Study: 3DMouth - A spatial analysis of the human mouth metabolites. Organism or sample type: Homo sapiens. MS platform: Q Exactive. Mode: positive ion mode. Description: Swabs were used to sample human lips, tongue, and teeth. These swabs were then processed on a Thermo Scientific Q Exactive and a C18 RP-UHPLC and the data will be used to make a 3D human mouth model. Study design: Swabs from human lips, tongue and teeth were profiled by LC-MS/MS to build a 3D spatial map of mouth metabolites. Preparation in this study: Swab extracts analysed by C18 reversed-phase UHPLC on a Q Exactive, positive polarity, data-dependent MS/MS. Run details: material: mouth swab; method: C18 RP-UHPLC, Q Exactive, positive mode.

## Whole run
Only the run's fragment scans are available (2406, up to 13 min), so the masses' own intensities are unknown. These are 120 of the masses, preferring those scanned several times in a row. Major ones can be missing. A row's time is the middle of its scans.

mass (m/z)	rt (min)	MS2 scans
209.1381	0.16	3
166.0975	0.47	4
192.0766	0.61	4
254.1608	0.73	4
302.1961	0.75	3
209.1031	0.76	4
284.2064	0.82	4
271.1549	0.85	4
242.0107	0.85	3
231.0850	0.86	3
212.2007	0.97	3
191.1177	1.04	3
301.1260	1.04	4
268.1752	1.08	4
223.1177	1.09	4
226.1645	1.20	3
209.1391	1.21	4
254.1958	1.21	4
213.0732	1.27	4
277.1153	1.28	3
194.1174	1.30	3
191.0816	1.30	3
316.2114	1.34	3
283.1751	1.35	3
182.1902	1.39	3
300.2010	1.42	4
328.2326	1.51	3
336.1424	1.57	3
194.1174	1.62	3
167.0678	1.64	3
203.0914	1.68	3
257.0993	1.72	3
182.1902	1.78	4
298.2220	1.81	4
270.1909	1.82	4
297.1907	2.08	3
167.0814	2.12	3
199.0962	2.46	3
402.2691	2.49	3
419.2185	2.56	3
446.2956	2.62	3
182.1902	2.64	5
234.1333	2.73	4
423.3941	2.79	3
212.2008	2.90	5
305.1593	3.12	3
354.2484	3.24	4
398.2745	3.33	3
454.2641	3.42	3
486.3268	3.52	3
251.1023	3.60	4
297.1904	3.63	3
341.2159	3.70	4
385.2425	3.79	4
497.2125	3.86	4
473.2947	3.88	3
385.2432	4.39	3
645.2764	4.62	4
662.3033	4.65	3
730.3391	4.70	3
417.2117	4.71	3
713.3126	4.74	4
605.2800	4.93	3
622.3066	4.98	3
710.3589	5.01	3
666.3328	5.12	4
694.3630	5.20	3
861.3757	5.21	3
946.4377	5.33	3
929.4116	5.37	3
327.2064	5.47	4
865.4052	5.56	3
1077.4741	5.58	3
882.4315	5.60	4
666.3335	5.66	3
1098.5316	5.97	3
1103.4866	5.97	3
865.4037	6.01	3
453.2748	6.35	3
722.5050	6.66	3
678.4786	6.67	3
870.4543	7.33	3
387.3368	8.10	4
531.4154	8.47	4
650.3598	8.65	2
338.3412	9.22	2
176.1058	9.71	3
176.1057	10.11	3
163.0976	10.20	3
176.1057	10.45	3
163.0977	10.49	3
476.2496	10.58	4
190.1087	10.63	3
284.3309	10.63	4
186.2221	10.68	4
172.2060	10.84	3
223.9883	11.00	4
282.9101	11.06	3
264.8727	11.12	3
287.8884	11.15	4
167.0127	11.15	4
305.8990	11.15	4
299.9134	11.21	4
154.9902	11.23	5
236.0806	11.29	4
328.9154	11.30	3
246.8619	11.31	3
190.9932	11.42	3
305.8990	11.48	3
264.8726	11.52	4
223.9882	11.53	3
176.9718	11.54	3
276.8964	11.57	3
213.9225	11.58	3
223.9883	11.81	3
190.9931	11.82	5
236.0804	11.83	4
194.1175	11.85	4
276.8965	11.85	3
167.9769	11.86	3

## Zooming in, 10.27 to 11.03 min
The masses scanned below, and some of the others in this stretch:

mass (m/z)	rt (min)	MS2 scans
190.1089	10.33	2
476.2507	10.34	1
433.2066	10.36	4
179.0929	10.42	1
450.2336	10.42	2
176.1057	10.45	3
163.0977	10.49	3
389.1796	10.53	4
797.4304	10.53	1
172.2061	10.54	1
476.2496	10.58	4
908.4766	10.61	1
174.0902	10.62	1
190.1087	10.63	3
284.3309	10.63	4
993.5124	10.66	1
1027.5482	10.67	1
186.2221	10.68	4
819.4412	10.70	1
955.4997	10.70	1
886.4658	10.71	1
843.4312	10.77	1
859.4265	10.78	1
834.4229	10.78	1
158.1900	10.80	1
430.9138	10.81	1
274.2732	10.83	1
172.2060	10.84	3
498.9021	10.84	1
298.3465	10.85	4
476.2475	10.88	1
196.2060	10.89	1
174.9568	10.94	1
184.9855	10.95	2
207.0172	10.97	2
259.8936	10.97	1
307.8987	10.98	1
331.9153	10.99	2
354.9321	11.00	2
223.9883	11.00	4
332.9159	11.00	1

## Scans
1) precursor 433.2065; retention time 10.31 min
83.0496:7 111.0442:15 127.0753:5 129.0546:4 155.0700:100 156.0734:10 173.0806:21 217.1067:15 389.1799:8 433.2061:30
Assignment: [M+H]+ of C20H32O10; best candidate, uncertain: 1,4,7,14,17,20-hexaoxacyclohexacosane-8,13,21,26-tetrone, O=C1CCCCC(=O)OCCOCCOC(=O)CCCCC(=O)OCCOCCO1. Confidence 0.67. Class: Carboxylic acids and derivatives.
Fragment ions:
83.0496 = C5H7O+
111.0442 = C6H7O2+
127.0753 = C7H11O2+
129.0546 = C6H9O3+
173.0806 = C8H13O4+
217.1067 = C10H17O5+
389.1799 = C18H29O9+
433.2061 = C20H33O10+ precursor
Possible structures for C20H32O10 [M+H]+ (probability):
1,4,7,14,17,20-hexaoxacyclohexacosane-8,13,21,26-tetrone, O=C1CCCCC(=O)OCCOCCOC(=O)CCCCC(=O)OCCOCCO1, p=0.67
something else, p=0.33

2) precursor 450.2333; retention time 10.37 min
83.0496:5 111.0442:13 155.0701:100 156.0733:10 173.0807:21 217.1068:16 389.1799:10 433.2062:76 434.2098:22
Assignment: Likely 1,4,7,14,17,20-hexaoxacyclohexacosane-8,13,21,26-tetrone, O=C1CCCCC(=O)OCCOCCOC(=O)CCCCC(=O)OCCOCCO1 (C20H32O10, [M+NH4]+). Confidence 0.74. Class: Carboxylic acids and derivatives.
Fragment ions:
83.0496 = C5H7O+
111.0442 = C6H7O2+
173.0807 = C8H13O4+
217.1068 = C10H17O5+
389.1799 = C18H29O9+
433.2062 = C20H33O10+
Possible structures for C20H32O10 [M+NH4]+ (probability):
1,4,7,14,17,20-hexaoxacyclohexacosane-8,13,21,26-tetrone, O=C1CCCCC(=O)OCCOCCOC(=O)CCCCC(=O)OCCOCCO1, p=0.74
something else, p=0.26

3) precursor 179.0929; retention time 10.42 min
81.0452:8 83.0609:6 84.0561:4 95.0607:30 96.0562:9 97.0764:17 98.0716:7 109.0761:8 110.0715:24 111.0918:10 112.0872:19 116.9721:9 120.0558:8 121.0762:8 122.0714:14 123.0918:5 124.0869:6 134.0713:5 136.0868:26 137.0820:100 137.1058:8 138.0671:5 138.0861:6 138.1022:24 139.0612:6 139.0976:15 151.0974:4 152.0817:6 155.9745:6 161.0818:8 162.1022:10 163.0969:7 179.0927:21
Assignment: Likely formula C8H10N4O ([M+H]+, ion C8H11N4O+). Confidence 0.83.
Fragment ions:
81.0452 = C4H5N2+
83.0609 = C4H7N2+
84.0561 = C3H6N3+
95.0607 = C5H7N2+
96.0562 = C4H6N3+
97.0764 = C5H9N2+
98.0716 = C4H8N3+
109.0761 = C6H9N2+
110.0715 = C5H8N3+
111.0918 = C6H11N2+
112.0872 = C5H10N3+
120.0558 = C6H6N3+
121.0762 = C7H9N2+
122.0714 = C6H8N3+
123.0918 = C7H11N2+
124.0869 = C6H10N3+
134.0713 = C7H8N3+
136.0868 = C7H10N3+
137.0820 = C6H9N4+
138.0671 = C6H8N3O+
139.0612 = C5H7N4O+
151.0974 = C7H11N4+
152.0817 = C7H10N3O+
161.0818 = C8H9N4+
179.0927 = C8H11N4O+ precursor

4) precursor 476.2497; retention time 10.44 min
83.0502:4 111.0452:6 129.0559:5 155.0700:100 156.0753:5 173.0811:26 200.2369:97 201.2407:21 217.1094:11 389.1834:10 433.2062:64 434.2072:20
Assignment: Formula candidates: C22H38NO10+ 0.37.

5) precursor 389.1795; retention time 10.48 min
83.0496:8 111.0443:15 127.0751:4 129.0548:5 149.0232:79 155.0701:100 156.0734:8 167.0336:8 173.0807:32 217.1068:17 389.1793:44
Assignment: [M+H]+ of C18H28O9; best candidate, uncertain: 1,4,7,14,17-pentaoxacyclotricosane-8,13,18,23-tetrone, O=C1CCCCC(=O)OCCOC(=O)CCCCC(=O)OCCOCCO1. Confidence 0.65.
Fragment ions:
83.0496 = C5H7O+
111.0443 = C6H7O2+
127.0751 = C7H11O2+
129.0548 = C6H9O3+
149.0232 = C8H5O3+
167.0336 = C8H7O4+
173.0807 = C8H13O4+
217.1068 = C10H17O5+
389.1793 = C18H29O9+ precursor
Possible structures for C18H28O9 [M+H]+ (probability):
1,4,7,14,17-pentaoxacyclotricosane-8,13,18,23-tetrone, O=C1CCCCC(=O)OCCOC(=O)CCCCC(=O)OCCOCCO1, p=0.65
something else, p=0.35

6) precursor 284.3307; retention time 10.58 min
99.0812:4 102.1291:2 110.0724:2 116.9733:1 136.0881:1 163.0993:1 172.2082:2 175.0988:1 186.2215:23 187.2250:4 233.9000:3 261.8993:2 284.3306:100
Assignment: Tentative composition C19H42N+. A better scan would help confirm this. Confidence 0.81.
Fragment ions:
102.1291 = C6H16N+
172.2082 = C11H26N+
186.2215 = C12H28N+
284.3306 = C19H42N+ precursor

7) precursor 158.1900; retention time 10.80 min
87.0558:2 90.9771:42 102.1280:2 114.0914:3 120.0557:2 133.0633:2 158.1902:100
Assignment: Reads as inorganic or metal-containing ion. A better scan would help confirm this. Confidence 0.75.

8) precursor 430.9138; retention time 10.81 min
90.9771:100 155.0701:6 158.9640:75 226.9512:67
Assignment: Reads as salt cluster ion. Confidence 0.80.

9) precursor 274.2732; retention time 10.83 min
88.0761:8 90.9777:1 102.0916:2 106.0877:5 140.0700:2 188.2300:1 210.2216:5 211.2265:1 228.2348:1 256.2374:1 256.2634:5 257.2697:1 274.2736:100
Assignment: Tentative composition C16H36NO2+. A better scan would help confirm this. Confidence 0.87.
Fragment ions:
88.0761 = C4H10NO+
102.0916 = C5H12NO+
106.0877 = C4H12NO2+
210.2216 = C14H28N+
228.2348 = C14H30NO+
256.2634 = C16H34NO+
274.2736 = C16H36NO2+ precursor
Possible structures (probability):
Palmitic acid, CCCCCCCCCCCCCCCC(=O)O as [M+NH4]+, p=0.29
Lauryldiethanolamine, CCCCCCCCCCCCN(CCO)CCO as [M+H]+, p=0.11
something else, p=0.60

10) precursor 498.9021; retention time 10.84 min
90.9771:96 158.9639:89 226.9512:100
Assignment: Reads as salt cluster ion. Confidence 0.96.

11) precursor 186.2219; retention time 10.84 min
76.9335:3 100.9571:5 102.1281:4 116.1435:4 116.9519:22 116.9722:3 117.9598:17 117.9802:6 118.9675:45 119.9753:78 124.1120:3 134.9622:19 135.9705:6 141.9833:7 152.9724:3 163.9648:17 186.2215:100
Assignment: The ion is C12H28N+. May be an in-source fragment. Some main peaks are unassigned, so the spectrum may be mixed.

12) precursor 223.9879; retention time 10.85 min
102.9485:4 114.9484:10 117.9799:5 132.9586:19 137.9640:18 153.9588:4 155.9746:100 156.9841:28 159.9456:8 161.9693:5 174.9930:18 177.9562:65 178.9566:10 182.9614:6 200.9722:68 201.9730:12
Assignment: Reads as inorganic or metal-containing ion. Confidence 0.80.

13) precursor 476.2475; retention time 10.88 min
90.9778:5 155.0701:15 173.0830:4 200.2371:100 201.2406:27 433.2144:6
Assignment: Formula candidates: C20H39NNaO10+ 0.18.

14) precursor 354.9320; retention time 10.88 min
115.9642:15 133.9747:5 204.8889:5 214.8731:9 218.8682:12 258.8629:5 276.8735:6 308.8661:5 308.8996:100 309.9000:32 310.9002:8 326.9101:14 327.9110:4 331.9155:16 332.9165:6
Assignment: Reads as inorganic or metal-containing ion. Confidence 0.80.

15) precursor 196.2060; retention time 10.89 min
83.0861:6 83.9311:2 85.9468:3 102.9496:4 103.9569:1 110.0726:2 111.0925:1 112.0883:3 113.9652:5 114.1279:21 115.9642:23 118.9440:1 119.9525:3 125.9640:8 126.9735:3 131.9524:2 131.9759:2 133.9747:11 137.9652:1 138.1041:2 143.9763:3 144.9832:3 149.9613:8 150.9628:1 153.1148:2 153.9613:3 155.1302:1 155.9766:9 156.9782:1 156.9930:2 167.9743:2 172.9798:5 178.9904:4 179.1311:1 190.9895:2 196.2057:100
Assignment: Tentative composition C13H26N+.

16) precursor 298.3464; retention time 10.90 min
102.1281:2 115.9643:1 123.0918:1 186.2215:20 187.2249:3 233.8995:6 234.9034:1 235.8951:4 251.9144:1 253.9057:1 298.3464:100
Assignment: Tentative composition C20H44N+. Confidence 0.84.
Fragment ions:
102.1281 = C6H16N+
186.2215 = C12H28N+
298.3464 = C20H44N+ precursor

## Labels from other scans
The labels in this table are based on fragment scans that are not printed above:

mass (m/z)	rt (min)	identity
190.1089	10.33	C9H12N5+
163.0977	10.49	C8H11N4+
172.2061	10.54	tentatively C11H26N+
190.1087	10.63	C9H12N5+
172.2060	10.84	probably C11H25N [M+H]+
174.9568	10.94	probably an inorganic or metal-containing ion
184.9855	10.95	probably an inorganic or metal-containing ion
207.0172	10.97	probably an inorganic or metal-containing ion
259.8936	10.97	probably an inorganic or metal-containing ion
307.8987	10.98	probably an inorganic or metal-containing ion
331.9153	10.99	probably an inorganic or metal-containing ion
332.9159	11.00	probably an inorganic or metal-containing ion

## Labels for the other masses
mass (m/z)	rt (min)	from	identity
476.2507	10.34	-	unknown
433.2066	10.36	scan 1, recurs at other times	tentatively 1,4,7,14,17,20-hexaoxacyclohexacosane-8,13,21,26-tetrone, C20H32O10 [M+H]+, usually a lab contaminant (perhaps background, or a peak's tail)
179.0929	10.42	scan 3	probably C8H10N4O [M+H]+
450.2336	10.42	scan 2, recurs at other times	likely 1,4,7,14,17,20-hexaoxacyclohexacosane-8,13,21,26-tetrone, C20H32O10 [M+NH4]+, usually a lab contaminant (perhaps background, or a peak's tail)
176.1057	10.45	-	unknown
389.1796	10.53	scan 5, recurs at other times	tentatively 1,4,7,14,17-pentaoxacyclotricosane-8,13,18,23-tetrone, C18H28O9 [M+H]+, usually a lab contaminant (perhaps background, or a peak's tail)
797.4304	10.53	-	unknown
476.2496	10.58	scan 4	unknown
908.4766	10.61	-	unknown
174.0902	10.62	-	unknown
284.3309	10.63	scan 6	tentatively C19H42N+
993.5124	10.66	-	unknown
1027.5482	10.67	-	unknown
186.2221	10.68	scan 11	probably C12H28N+ (the spectrum may be mixed)
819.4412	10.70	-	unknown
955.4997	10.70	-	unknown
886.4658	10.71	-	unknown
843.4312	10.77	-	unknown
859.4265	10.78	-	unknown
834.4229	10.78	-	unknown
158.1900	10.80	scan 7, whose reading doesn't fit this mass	unknown
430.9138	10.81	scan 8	probably a salt cluster ion
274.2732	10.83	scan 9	tentatively C16H36NO2+
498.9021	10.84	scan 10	probably a salt cluster ion
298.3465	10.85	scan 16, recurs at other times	tentatively C20H44N+ (perhaps background, or a peak's tail)
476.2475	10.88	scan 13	unknown
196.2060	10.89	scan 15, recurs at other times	tentatively C13H26N+ (perhaps background, or a peak's tail)
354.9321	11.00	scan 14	probably an inorganic or metal-containing ion
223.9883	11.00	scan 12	probably an inorganic or metal-containing ion